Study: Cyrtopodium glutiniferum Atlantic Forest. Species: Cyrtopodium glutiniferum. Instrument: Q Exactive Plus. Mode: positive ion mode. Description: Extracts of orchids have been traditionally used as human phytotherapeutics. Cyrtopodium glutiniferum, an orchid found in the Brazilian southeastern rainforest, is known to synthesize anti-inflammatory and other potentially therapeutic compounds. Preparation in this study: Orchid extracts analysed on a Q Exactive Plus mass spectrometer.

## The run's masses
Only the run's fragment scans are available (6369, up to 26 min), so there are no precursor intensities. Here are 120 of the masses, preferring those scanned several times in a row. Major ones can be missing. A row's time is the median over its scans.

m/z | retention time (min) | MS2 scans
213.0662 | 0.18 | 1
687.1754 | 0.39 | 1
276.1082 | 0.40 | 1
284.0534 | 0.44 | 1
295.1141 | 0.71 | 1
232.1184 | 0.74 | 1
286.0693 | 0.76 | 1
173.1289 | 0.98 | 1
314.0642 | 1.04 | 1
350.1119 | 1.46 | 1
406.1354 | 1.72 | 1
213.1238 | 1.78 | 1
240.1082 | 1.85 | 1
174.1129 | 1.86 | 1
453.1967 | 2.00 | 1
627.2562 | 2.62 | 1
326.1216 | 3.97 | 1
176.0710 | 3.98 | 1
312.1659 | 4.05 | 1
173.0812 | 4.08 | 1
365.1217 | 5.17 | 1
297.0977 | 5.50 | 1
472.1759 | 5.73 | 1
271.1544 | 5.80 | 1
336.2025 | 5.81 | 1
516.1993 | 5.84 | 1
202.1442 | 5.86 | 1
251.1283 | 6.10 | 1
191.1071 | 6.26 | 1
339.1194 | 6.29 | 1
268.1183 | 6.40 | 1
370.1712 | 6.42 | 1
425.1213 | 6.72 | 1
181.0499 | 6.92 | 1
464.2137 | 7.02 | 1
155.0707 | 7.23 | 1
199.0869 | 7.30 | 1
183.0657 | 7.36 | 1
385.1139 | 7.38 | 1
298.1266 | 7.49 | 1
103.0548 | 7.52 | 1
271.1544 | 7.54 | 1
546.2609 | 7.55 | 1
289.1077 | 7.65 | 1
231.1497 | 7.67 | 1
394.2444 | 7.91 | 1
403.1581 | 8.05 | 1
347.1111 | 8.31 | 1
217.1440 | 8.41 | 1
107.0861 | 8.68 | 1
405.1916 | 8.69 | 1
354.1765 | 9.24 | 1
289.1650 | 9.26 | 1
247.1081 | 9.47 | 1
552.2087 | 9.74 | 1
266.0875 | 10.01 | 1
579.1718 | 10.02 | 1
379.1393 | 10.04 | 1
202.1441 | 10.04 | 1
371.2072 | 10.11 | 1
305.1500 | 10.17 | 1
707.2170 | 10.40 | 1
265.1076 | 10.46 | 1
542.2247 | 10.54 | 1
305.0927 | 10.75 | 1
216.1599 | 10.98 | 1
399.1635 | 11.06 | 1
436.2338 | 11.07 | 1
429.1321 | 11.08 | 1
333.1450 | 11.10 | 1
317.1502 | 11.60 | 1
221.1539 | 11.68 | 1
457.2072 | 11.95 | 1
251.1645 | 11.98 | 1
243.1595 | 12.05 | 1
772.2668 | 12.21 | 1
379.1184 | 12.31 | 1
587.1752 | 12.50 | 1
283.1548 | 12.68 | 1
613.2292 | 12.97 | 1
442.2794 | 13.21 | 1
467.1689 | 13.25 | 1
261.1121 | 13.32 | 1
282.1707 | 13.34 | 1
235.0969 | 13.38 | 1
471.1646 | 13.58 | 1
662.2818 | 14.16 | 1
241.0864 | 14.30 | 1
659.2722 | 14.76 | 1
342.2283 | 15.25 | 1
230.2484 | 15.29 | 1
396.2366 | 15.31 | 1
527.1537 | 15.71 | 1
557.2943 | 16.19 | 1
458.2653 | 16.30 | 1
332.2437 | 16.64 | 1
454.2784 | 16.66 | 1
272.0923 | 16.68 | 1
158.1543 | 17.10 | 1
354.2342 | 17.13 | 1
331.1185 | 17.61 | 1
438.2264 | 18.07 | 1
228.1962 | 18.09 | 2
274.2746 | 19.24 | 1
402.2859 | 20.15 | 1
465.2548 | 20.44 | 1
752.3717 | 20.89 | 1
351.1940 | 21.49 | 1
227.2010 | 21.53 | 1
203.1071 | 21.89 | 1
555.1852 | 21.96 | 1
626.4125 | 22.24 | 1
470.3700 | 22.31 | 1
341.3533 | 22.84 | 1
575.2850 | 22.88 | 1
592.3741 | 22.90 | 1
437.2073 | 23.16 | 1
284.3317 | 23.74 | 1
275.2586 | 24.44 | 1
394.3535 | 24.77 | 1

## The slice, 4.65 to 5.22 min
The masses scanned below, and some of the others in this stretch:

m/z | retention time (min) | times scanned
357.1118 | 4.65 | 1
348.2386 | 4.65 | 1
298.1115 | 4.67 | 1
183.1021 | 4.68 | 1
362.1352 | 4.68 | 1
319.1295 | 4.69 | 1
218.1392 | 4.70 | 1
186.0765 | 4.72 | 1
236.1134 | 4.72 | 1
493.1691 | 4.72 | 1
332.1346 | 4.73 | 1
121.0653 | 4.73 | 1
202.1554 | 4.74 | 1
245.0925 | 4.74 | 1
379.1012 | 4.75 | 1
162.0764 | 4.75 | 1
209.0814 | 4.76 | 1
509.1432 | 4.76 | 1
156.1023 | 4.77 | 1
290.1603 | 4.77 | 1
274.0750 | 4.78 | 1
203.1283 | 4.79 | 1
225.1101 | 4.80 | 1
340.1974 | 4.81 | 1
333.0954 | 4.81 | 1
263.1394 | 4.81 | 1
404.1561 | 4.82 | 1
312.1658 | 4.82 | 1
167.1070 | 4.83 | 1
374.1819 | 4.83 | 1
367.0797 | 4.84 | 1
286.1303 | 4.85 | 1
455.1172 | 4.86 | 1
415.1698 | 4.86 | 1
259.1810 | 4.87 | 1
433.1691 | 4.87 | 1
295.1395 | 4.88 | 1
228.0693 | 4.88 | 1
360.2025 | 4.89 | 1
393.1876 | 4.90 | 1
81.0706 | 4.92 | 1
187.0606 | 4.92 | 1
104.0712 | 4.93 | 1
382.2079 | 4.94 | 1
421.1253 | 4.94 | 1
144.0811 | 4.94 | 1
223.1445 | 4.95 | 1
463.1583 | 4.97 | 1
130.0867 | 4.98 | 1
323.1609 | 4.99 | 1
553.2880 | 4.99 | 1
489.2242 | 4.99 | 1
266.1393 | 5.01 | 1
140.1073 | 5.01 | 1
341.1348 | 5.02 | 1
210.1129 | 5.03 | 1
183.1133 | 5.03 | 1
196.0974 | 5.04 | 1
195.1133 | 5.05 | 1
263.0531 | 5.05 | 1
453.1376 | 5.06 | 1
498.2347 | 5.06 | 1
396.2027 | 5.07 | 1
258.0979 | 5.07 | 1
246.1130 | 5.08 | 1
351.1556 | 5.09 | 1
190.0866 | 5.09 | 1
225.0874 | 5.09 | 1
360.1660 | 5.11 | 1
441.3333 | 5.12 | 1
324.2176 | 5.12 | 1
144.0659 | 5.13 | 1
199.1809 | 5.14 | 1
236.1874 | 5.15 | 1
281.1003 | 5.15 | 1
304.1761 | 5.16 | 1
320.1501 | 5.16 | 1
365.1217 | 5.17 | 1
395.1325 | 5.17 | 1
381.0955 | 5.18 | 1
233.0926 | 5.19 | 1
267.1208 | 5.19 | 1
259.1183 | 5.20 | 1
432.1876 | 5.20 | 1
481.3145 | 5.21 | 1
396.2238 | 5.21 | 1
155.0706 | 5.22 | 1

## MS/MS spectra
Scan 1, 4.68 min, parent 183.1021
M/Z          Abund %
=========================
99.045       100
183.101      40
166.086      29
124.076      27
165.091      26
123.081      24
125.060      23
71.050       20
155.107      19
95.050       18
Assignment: Ion formula C10H15O3+; adduct and structure open.
Peaks:
  71.050 C4H7O+
  95.050 C6H7O+ loss of C4H8O2
  99.045 C5H7O2+ loss of C5H8O
  123.081 C8H11O+ loss of C2H4O2
  125.060 C7H9O2+ loss of C3H6O
  155.107 C9H15O2+ loss of CO
  165.091 C10H13O2+ loss of H2O
  183.101 C10H15O3+ precursor

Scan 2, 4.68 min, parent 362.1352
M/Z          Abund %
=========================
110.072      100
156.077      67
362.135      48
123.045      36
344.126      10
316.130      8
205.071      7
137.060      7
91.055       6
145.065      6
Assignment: Likely formula C17H19N3O6 ([M+H]+, ion C17H20N3O6+).
Peaks:
  91.055 C7H7+
  110.072 C5H8N3+
  123.045 C7H7O2+
  137.060 C8H9O2+
  145.065 C10H9O+
  156.077 C6H10N3O2+
  205.071 C8H13O6+
  344.126 C17H18N3O5+ loss of H2O
  362.135 C17H20N3O6+ precursor

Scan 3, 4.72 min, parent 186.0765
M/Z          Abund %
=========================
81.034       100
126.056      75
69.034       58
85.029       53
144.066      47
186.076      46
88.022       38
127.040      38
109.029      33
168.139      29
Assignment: Precursor loses C2H2O to 144.066, C2H4O2 to 126.056. Small ions: 144.066 C6H10NO3+, 127.040 C6H7O3+, 126.056 C6H8NO2+, 109.029 C6H5O2+, 85.029 C4H5O2+, 81.034 C5H5O+.

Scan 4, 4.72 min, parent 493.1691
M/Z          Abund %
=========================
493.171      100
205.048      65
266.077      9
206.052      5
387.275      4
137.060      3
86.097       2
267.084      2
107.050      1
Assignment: Likely formula C22H30O11 ([M+Na]+, ion C22H30NaO11+).
Ranked candidates for C22H30O11 [M+Na]+:
  COc1cc(C(O)C(CO)Oc2c(OC)cc(C(O)C(O)CO)cc2OC)cc(OC)c1O (in silico), p=0.18
  other, p=0.82
Peaks:
  137.060 C8H9O2+
  205.048 C9H10NaO4+
  266.077 C11H15NaO6+•
  493.171 C22H30NaO11+ precursor

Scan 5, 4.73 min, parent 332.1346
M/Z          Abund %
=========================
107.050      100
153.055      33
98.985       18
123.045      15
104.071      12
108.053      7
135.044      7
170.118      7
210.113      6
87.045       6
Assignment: Likely formula C14H18O8 ([M+NH4]+, ion C14H22NO8+).
Peaks:
  87.045 C4H7O2+
  107.050 C7H7O+
  123.045 C7H7O2+
  135.044 C8H7O2+
  153.055 C8H9O3+
  170.118 C9H16NO2+
  210.113 C11H16NO3+

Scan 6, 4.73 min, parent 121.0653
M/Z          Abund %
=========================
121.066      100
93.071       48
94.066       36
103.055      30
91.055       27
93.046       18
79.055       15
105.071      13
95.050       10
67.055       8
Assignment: Ion formula C8H9O+; adduct and structure open.
Peaks:
  67.055 C5H7+ loss of C3H2O
  79.055 C6H7+ loss of C2H2O
  91.055 C7H7+ loss of CH2O
  93.071 C7H9+ loss of CO
  95.050 C6H7O+ loss of C2H2
  103.055 C8H7+ loss of H2O
  121.066 C8H9O+ precursor

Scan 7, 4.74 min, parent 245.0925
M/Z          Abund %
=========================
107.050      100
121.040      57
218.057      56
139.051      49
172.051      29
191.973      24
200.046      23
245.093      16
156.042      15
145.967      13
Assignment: Likely formula C13H12N2O3 ([M+H]+, ion C13H13N2O3+).
Peaks:
  107.050 C7H7O+
  121.040 C6H5N2O+
  139.051 C6H7N2O2+
  245.093 C13H13N2O3+ precursor

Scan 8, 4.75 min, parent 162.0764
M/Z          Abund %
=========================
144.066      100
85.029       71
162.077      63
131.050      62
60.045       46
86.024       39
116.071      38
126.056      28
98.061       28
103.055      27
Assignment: Ion formula C6H12NO4+; adduct and structure open.
Ranked candidates:
  2-amino-3,4,5,6-tetrahydroxyhexanal, NC(C=O)C(O)C(O)C(O)CO as [M+H-H2O]+, p=0.11
  Glucosamine, NC1C(O)OC(CO)C(O)C1O as [M+H-H2O]+, p=0.05
  3-amino-2,3-dideoxy-scyllo-inosose, NC1CC(=O)C(O)C(O)C1O as [M+H]+, p=0.03
  other, p=0.81
Peaks:
  60.045 C2H6NO+
  85.029 C4H5O2+ loss of C2H7NO2
  86.024 C3H4NO2+ loss of C3H8O2
  98.061 C5H8NO+ loss of CH2O2 + H2O
  116.071 C5H10NO2+ loss of CH2O2
  126.056 C6H8NO2+ loss of 2 H2O
  144.066 C6H10NO3+ loss of H2O
  162.077 C6H12NO4+ precursor

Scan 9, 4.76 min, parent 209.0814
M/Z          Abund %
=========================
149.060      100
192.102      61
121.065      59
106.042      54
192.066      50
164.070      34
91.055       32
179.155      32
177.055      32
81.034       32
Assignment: Ion formula C11H13O4+; adduct and structure open.
Peaks:
  81.034 C5H5O+
  91.055 C7H7+
  106.042 C7H6O+•
  121.065 C8H9O+ loss of C3H4O3
  149.060 C9H9O2+ loss of C2H4O2
  177.055 C10H9O3+ loss of CH4O

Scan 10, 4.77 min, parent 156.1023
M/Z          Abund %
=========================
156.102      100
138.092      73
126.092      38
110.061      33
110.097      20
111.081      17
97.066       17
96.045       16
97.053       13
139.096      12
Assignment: Ion formula C8H14NO2+; adduct and structure open.
Peaks:
  96.045 C5H6NO+ loss of C3H8O
  97.066 C6H9O+ loss of C2H5NO
  110.061 C6H8NO+ loss of C2H6O
  110.097 C7H12N+ loss of CH2O2
  111.081 C7H11O+ loss of CH3NO
  126.092 C7H12NO+ loss of CH2O
  138.092 C8H12NO+ loss of H2O
  156.102 C8H14NO2+ precursor

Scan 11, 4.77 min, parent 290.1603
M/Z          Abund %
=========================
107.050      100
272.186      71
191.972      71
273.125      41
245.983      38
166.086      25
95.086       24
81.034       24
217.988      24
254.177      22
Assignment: Ion formula probably C13H24NO6+. This ion alone may not settle the call. Much of the strong signal is not assigned to this ion.

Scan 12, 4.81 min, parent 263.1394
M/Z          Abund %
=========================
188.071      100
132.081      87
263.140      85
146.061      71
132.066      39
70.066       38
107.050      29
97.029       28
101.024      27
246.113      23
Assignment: Ion formula C14H19N2O3+; adduct and structure open.
Peaks:
  70.066 C4H8N+
  97.029 C5H5O2+
  101.024 C4H5O3+
  107.050 C7H7O+
  132.066 C5H10NO3+
  132.081 C9H10N+
  146.061 C9H8NO+
  188.071 C11H10NO2+ loss of C3H9NO
  246.113 C14H16NO3+ loss of NH3
  263.140 C14H19N2O3+ precursor

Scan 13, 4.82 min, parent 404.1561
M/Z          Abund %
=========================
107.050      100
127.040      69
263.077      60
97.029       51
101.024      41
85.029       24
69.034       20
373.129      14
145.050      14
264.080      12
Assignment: Ion formula C17H26NO10+; adduct and structure open.
Peaks:
  69.034 C4H5O+
  85.029 C4H5O2+
  97.029 C5H5O2+
  101.024 C4H5O3+
  107.050 C7H7O+
  127.040 C6H7O3+
  145.050 C6H9O4+
  263.077 C10H15O8+

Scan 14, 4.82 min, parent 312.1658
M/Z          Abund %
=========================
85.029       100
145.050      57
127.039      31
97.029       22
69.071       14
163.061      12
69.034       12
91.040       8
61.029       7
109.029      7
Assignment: Likely formula C12H22O8 ([M+NH4]+, ion C12H26NO8+).
Peaks:
  61.029 C2H5O2+
  69.034 C4H5O+
  69.071 C5H9+
  85.029 C4H5O2+
  91.040 C3H7O3+
  97.029 C5H5O2+
  109.029 C6H5O2+
  127.039 C6H7O3+
  145.050 C6H9O4+
  163.061 C6H11O5+

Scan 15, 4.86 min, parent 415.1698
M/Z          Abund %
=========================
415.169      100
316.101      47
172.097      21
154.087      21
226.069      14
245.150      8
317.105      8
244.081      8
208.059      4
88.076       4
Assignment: Likely formula C16H28N2O9 ([M+Na]+, ion C16H28N2NaO9+).
Ranked candidates for C16H28N2O9 [M+Na]+:
  CC(=O)NC1C(O)OC(CO)C(O)C1OC(C)C(=O)NC(C(=O)O)C(C)C (in silico), p=0.09
  CC(=O)NC(C=O)C(OC(C)C(=O)NC(C(=O)O)C(C)C)C(O)C(O)CO (in silico), p=0.03
  other, p=0.88
Peaks:
  88.076 C4H10NO+
  154.087 C8H12NO2+
  172.097 C8H14NO3+
  208.059 C8H11NNaO4+
  226.069 C8H13NNaO5+
  244.081 C8H15NNaO6+
  245.150 C11H21N2O4+
  316.101 C11H19NNaO8+ loss of C5H9NO
  415.169 C16H28N2NaO9+ precursor

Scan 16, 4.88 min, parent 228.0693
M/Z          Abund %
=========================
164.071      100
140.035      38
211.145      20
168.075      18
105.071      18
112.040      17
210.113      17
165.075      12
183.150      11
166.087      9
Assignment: Tentative formulas, best first: C10H14NO3S+ 0.75. The first would be C10H13NO3S as [M+H]+. Assuming C10H14NO3S+: assigned ions: 166.087 C9H12NO2+, 164.071 C9H10NO2+, 140.035 C6H6NO3+, 112.040 C5H6NO2+, 105.071 C8H9+.

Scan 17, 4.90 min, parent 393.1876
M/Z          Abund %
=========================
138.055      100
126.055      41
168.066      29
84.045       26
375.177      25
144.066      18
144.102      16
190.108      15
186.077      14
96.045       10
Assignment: Appears at about the same time as scan 15, and the two masses fit one molecule, C16H28N2O9, as [M+Na]+ there and [M+H]+ here. So this ion is probably C16H29N2O9+.
Ranked candidates for C16H28N2O9 [M+H]+:
  CC(=O)NC1C(O)OC(CO)C(O)C1OC(C)C(=O)NC(C(=O)O)C(C)C (in silico), p=0.10
  CC(=O)NC(C=O)C(OC(C)C(=O)NC(C(=O)O)C(C)C)C(O)C(O)CO (in silico), p=0.03
  other, p=0.87
Peaks:
  84.045 C4H6NO+
  96.045 C5H6NO+
  126.055 C6H8NO2+
  138.055 C7H8NO2+
  144.066 C6H10NO3+
  144.102 C7H14NO2+
  168.066 C8H10NO3+
  186.077 C8H12NO4+
  190.108 C8H16NO4+
  375.177 C16H27N2O8+ loss of H2O

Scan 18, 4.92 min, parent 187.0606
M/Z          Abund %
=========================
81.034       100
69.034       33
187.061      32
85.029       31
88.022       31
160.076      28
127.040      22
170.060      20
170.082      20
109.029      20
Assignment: Ion formula C8H11O5+; adduct and structure open.
Ranked candidates for C8H12O6 [M+H-H2O]+:
  CC(=O)OC1C(O)C2COC(O2)C1O, p=0.13
  CC(=O)OC1C2OCC(O2)C(O)C1O, p=0.12
  other, p=0.75
Peaks:
  69.034 C4H5O+
  81.034 C5H5O+
  85.029 C4H5O2+
  109.029 C6H5O2+ loss of C2H6O3
  127.040 C6H7O3+ loss of C2H4O2
  187.061 C8H11O5+ precursor

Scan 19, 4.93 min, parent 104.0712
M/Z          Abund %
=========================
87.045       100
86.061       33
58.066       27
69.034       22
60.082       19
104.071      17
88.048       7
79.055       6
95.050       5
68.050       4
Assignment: Likely formula C4H9NO2 ([M+H]+, ion C4H10NO2+).
Ranked candidates for C4H9NO2 [M+H]+:
  gamma-Aminobutyric acid, NCCCC(=O)O, p=0.36
  other, p=0.64
Peaks:
  58.066 C3H8N+ loss of CH2O2
  60.082 C3H10N+ loss of CO2
  69.034 C4H5O+ loss of H2O + NH3
  86.061 C4H8NO+ loss of H2O
  87.045 C4H7O2+ loss of NH3
  104.071 C4H10NO2+ precursor

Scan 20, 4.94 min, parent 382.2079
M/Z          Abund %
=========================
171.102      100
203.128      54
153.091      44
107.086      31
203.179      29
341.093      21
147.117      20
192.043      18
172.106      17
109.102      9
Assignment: Likely formula C16H28O9 ([M+NH4]+, ion C16H32NO9+).
Peaks:
  107.086 C8H11+
  109.102 C8H13+
  147.117 C11H15+
  153.091 C9H13O2+
  171.102 C9H15O3+
  192.043 C10H8O4+•
  203.128 C10H19O4+

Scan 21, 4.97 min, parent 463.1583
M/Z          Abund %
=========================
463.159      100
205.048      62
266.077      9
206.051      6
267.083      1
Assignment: Likely formula C21H28O10 ([M+Na]+, ion C21H28NaO10+).
Ranked candidates for C21H28O10 [M+Na]+:
  COc1cc(C(O)C(CO)Oc2c(OC)cc(C(O)C(O)CO)cc2OC)ccc1O, p=0.23
  other, p=0.77
Peaks:
  205.048 C9H10NaO4+
  266.077 C11H15NaO6+•
  463.159 C21H28NaO10+ precursor

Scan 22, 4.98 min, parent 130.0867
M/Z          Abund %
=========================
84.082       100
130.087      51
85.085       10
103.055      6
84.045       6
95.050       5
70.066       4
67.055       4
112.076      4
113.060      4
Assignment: Likely formula C6H11NO2 ([M+H]+, ion C6H12NO2+).
Peaks:
  67.055 C5H7+ loss of CH5NO2
  70.066 C4H8N+ loss of C2H4O2
  84.045 C4H6NO+ loss of C2H6O
  84.082 C5H10N+ loss of CH2O2
  95.050 C6H7O+ loss of H2O + NH3
  130.087 C6H12NO2+ precursor

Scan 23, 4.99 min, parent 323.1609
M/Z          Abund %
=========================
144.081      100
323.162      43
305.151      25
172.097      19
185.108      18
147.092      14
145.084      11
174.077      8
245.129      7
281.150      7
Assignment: Likely formula C16H22N2O5 ([M+H]+, ion C16H23N2O5+).
Peaks:
  144.081 C10H10N+
  147.092 C9H11N2+
  172.097 C8H14NO3+
  174.077 C7H12NO4+
  185.108 C12H13N2+
  245.129 C14H17N2O2+ loss of C2H6O3
  281.150 C14H21N2O4+ loss of C2H2O
  305.151 C16H21N2O4+ loss of H2O
  323.162 C16H23N2O5+ precursor

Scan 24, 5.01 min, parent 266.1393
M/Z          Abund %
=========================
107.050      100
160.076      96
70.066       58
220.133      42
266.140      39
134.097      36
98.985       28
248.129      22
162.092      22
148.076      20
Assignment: Ion formula C14H20NO4+; adduct and structure open.
Peaks:
  70.066 C4H8N+
  107.050 C7H7O+
  134.097 C9H12N+
  148.076 C9H10NO+
  160.076 C10H10NO+
  162.092 C10H12NO+
  248.129 C14H18NO3+ loss of H2O
  266.140 C14H20NO4+ precursor

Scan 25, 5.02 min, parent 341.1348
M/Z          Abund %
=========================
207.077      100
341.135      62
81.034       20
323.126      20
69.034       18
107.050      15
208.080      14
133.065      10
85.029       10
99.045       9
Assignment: Likely formula C15H20N2O7 ([M+H]+, ion C15H21N2O7+).
Peaks:
  69.034 C4H5O+
  81.034 C5H5O+
  85.029 C4H5O2+
  99.045 C5H7O2+
  107.050 C7H7O+
  133.065 C9H9O+
  207.077 C10H11N2O3+
  323.126 C15H19N2O6+ loss of H2O
  341.135 C15H21N2O7+ precursor

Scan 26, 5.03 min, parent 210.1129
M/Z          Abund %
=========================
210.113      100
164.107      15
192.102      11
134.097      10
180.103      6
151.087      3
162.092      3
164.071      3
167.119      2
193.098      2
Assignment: Ion formula C11H16NO3+; adduct and structure open.
Peaks:
  134.097 C9H12N+ loss of C2H4O3
  162.092 C10H12NO+ loss of CH4O2
  164.071 C9H10NO2+ loss of C2H6O
  164.107 C10H14NO+ loss of CH2O2
  180.103 C10H14NO2+ loss of CH2O
  192.102 C11H14NO2+ loss of H2O
  210.113 C11H16NO3+ precursor

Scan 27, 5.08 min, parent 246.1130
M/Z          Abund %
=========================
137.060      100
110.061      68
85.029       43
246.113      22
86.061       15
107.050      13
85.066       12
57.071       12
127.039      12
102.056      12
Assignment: Ion formula C14H16NO3+; adduct and structure open.
Peaks:
  57.071 C4H9+
  85.029 C4H5O2+
  85.066 C5H9O+
  86.061 C4H8NO+
  102.056 C4H8NO2+
  107.050 C7H7O+
  110.061 C6H8NO+
  127.039 C6H7O3+
  137.060 C8H9O2+
  246.113 C14H16NO3+ precursor

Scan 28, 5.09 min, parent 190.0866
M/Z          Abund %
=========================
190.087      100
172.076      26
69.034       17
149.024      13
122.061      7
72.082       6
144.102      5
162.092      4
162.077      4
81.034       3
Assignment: Ion formula C11H12NO2+; adduct and structure open.
Peaks:
  69.034 C4H5O+
  81.034 C5H5O+
  122.061 C7H8NO+ loss of C4H4O
  162.092 C10H12NO+ loss of CO
  172.076 C11H10NO+ loss of H2O
  190.087 C11H12NO2+ precursor

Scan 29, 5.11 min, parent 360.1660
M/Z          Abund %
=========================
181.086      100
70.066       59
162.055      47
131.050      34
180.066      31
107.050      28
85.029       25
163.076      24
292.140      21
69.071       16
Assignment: Ion formula C16H26NO8+; adduct and structure open.
Peaks:
  69.071 C5H9+
  85.029 C4H5O2+
  107.050 C7H7O+
  131.050 C9H7O+
  162.055 C9H8NO2+
  163.076 C10H11O2+
  180.066 C9H10NO3+
  181.086 C10H13O3+
  292.140 C12H22NO7+ loss of C4H4O

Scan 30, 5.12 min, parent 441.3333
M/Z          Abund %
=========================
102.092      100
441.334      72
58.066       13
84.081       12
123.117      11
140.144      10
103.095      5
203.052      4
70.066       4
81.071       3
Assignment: Likely formula C24H44N2O5 ([M+H]+, ion C24H45N2O5+).
Ranked candidates for C24H44N2O5 [M+H]+:
  CC1(C)CC(OC(=O)CCC(=O)OC2CC(C)(C)N(CCO)C(C)(C)C2)CC(C)(C)N1 (in silico), p=0.16
  other, p=0.84
Peaks:
  58.066 C3H8N+
  84.081 C5H10N+
  102.092 C5H12NO+
  123.117 C9H15+
  140.144 C9H18N+
  441.334 C24H45N2O5+ precursor

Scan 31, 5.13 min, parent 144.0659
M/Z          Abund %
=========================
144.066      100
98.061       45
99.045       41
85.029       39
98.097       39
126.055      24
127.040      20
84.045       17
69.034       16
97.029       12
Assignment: Ion formula C6H10NO3+; adduct and structure open.
Peaks:
  69.034 C4H5O+ loss of C2H5NO2
  84.045 C4H6NO+ loss of C2H4O2
  85.029 C4H5O2+ loss of C2H5NO
  97.029 C5H5O2+ loss of CH5NO
  98.061 C5H8NO+ loss of CH2O2
  99.045 C5H7O2+ loss of CH3NO
  126.055 C6H8NO2+ loss of H2O
  127.040 C6H7O3+ loss of NH3
  144.066 C6H10NO3+ precursor

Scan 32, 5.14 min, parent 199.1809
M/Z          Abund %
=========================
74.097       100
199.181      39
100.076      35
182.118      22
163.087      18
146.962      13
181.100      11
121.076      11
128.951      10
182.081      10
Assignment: Likely formula C11H22N2O ([M+H]+, ion C11H23N2O+).
Ranked candidates for C11H22N2O [M+H]+:
  3-cyclohexyl-1,1-diethylurea, CCN(CC)C(=O)NC1CCCCC1, p=0.16
  3-(cyclopentylmethyl)-1,1-diethylurea, CCN(CC)C(=O)NCC1CCCC1, p=0.05
  other, p=0.79
Peaks:
  74.097 C4H12N+
  100.076 C5H10NO+ loss of C6H13N
  199.181 C11H23N2O+ precursor

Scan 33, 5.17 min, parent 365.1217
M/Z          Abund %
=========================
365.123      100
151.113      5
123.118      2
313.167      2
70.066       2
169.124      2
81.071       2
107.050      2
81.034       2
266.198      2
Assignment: Small ions: 151.113 C10H15O+, 123.118 C9H15+, 107.050 C7H7O+, 81.071 C6H9+, 81.034 C5H5O+.

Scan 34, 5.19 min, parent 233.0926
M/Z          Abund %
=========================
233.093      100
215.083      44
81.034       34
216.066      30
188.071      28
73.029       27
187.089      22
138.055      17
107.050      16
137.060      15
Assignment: Ion formula C12H13N2O3+; adduct and structure open.
Peaks:
  73.029 C3H5O2+
  81.034 C5H5O+
  107.050 C7H7O+
  137.060 C8H9O2+ loss of C4H4N2O
  138.055 C7H8NO2+ loss of C5H5NO
  188.071 C11H10NO2+ loss of CH3NO
  215.083 C12H11N2O2+ loss of H2O
  216.066 C12H10NO3+ loss of NH3
  233.093 C12H13N2O3+ precursor

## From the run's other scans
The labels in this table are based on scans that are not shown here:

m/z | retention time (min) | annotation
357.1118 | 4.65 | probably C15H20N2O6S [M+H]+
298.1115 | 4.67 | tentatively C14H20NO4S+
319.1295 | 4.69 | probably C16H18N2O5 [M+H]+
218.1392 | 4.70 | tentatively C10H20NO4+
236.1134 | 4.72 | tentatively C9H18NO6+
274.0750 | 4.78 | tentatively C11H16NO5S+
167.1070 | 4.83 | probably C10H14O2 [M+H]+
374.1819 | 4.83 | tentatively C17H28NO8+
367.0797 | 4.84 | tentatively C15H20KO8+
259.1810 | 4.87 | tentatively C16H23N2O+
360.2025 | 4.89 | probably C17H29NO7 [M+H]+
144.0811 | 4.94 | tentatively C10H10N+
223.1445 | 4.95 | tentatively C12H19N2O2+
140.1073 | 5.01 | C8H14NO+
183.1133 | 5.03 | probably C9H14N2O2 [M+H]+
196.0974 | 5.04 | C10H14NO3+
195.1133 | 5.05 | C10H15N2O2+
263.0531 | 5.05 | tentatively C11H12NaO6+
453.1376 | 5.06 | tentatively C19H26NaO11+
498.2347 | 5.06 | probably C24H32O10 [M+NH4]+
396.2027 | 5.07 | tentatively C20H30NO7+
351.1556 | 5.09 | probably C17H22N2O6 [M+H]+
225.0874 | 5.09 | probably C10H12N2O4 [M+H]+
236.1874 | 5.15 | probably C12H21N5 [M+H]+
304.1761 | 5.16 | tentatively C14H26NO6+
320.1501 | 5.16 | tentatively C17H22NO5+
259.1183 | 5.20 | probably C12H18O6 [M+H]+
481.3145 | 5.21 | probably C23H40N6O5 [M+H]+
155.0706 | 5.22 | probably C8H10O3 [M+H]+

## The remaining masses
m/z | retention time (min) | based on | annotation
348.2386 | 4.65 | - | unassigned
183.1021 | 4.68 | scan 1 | C10H15O3+
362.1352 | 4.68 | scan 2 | probably C17H19N3O6 [M+H]+
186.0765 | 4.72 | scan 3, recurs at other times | unassigned (perhaps background, or a peak's tail)
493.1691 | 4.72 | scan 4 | probably C22H30O11 [M+Na]+
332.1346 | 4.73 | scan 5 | probably C14H18O8 [M+NH4]+
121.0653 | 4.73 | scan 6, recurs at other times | C8H9O+ (perhaps background, or a peak's tail)
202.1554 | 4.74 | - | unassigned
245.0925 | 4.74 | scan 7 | probably C13H12N2O3 [M+H]+
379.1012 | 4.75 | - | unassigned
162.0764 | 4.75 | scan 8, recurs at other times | C6H12NO4+ (perhaps background, or a peak's tail)
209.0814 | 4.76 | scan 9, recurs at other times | C11H13O4+ (perhaps background, or a peak's tail)
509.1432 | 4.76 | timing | probably [M+K]+ of the molecule that gives 493.1691 (C22H30O11)
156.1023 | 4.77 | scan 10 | C8H14NO2+
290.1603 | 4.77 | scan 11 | tentatively C13H24NO6+ (the spectrum may be mixed)
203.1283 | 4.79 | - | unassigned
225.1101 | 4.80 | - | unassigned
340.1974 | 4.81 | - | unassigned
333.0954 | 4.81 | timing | probably [M+K]+ of the molecule that gives 312.1658 (C12H22O8)
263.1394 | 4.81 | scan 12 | C14H19N2O3+
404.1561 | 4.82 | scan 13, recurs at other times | C17H26NO10+ (perhaps background, or a peak's tail)
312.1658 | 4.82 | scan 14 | probably C12H22O8 [M+NH4]+
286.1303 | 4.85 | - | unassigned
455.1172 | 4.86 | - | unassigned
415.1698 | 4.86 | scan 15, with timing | probably [M+Na]+ of the molecule that gives 393.1876 (C16H28N2O9)
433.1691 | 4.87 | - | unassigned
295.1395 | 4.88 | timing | probably [M+H]+ of the molecule that gives 312.1658 (C12H22O8)
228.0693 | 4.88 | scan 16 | unassigned
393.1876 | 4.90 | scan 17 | probably C16H28N2O9 [M+H]+
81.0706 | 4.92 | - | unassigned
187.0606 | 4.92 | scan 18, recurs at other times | C8H11O5+ (perhaps background, or a peak's tail)
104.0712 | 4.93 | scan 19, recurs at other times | probably C4H9NO2 [M+H]+ (perhaps background, or a peak's tail)
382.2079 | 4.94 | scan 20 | probably C16H28O9 [M+NH4]+
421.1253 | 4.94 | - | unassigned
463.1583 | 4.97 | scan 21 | probably C21H28O10 [M+Na]+
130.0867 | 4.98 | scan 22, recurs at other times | probably C6H11NO2 [M+H]+ (perhaps background, or a peak's tail)
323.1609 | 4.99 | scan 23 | probably C16H22N2O5 [M+H]+
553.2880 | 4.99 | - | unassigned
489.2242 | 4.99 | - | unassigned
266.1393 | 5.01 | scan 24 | C14H20NO4+
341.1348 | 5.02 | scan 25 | probably C15H20N2O7 [M+H]+
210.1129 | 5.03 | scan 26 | C11H16NO3+
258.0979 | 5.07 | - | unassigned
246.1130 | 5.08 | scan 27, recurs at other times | C14H16NO3+ (perhaps background, or a peak's tail)
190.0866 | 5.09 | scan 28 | C11H12NO2+
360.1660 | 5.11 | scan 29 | C16H26NO8+
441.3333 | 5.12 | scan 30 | probably C24H44N2O5 [M+H]+
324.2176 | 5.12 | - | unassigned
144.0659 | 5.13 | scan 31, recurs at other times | C6H10NO3+ (perhaps background, or a peak's tail)
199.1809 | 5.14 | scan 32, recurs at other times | probably C11H22N2O [M+H]+ (perhaps background, or a peak's tail)
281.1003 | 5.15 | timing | probably [M+Na]+ of the molecule that gives 259.1183 (C12H18O6)
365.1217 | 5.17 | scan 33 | unassigned
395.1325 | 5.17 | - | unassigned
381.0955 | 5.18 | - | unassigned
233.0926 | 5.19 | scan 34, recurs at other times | C12H13N2O3+ (perhaps background, or a peak's tail)
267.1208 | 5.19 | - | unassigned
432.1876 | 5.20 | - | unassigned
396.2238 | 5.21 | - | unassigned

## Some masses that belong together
- At 4.72 min, 2 masses probably come from one molecule, C22H30O11: 493.1691 [M+Na]+ and 509.1432 [M+K]+.
- At 4.82 min, 3 masses probably come from one molecule, C12H22O8: 312.1658 [M+NH4]+, 295.1395 [M+H]+ and 333.0954 [M+K]+.
- At 4.90 min, 2 masses probably come from one molecule, C16H28N2O9: 393.1876 [M+H]+ and 415.1698 [M+Na]+.
- At 5.20 min, 2 masses probably come from one molecule, C12H18O6: 259.1183 [M+H]+ and 281.1003 [M+Na]+.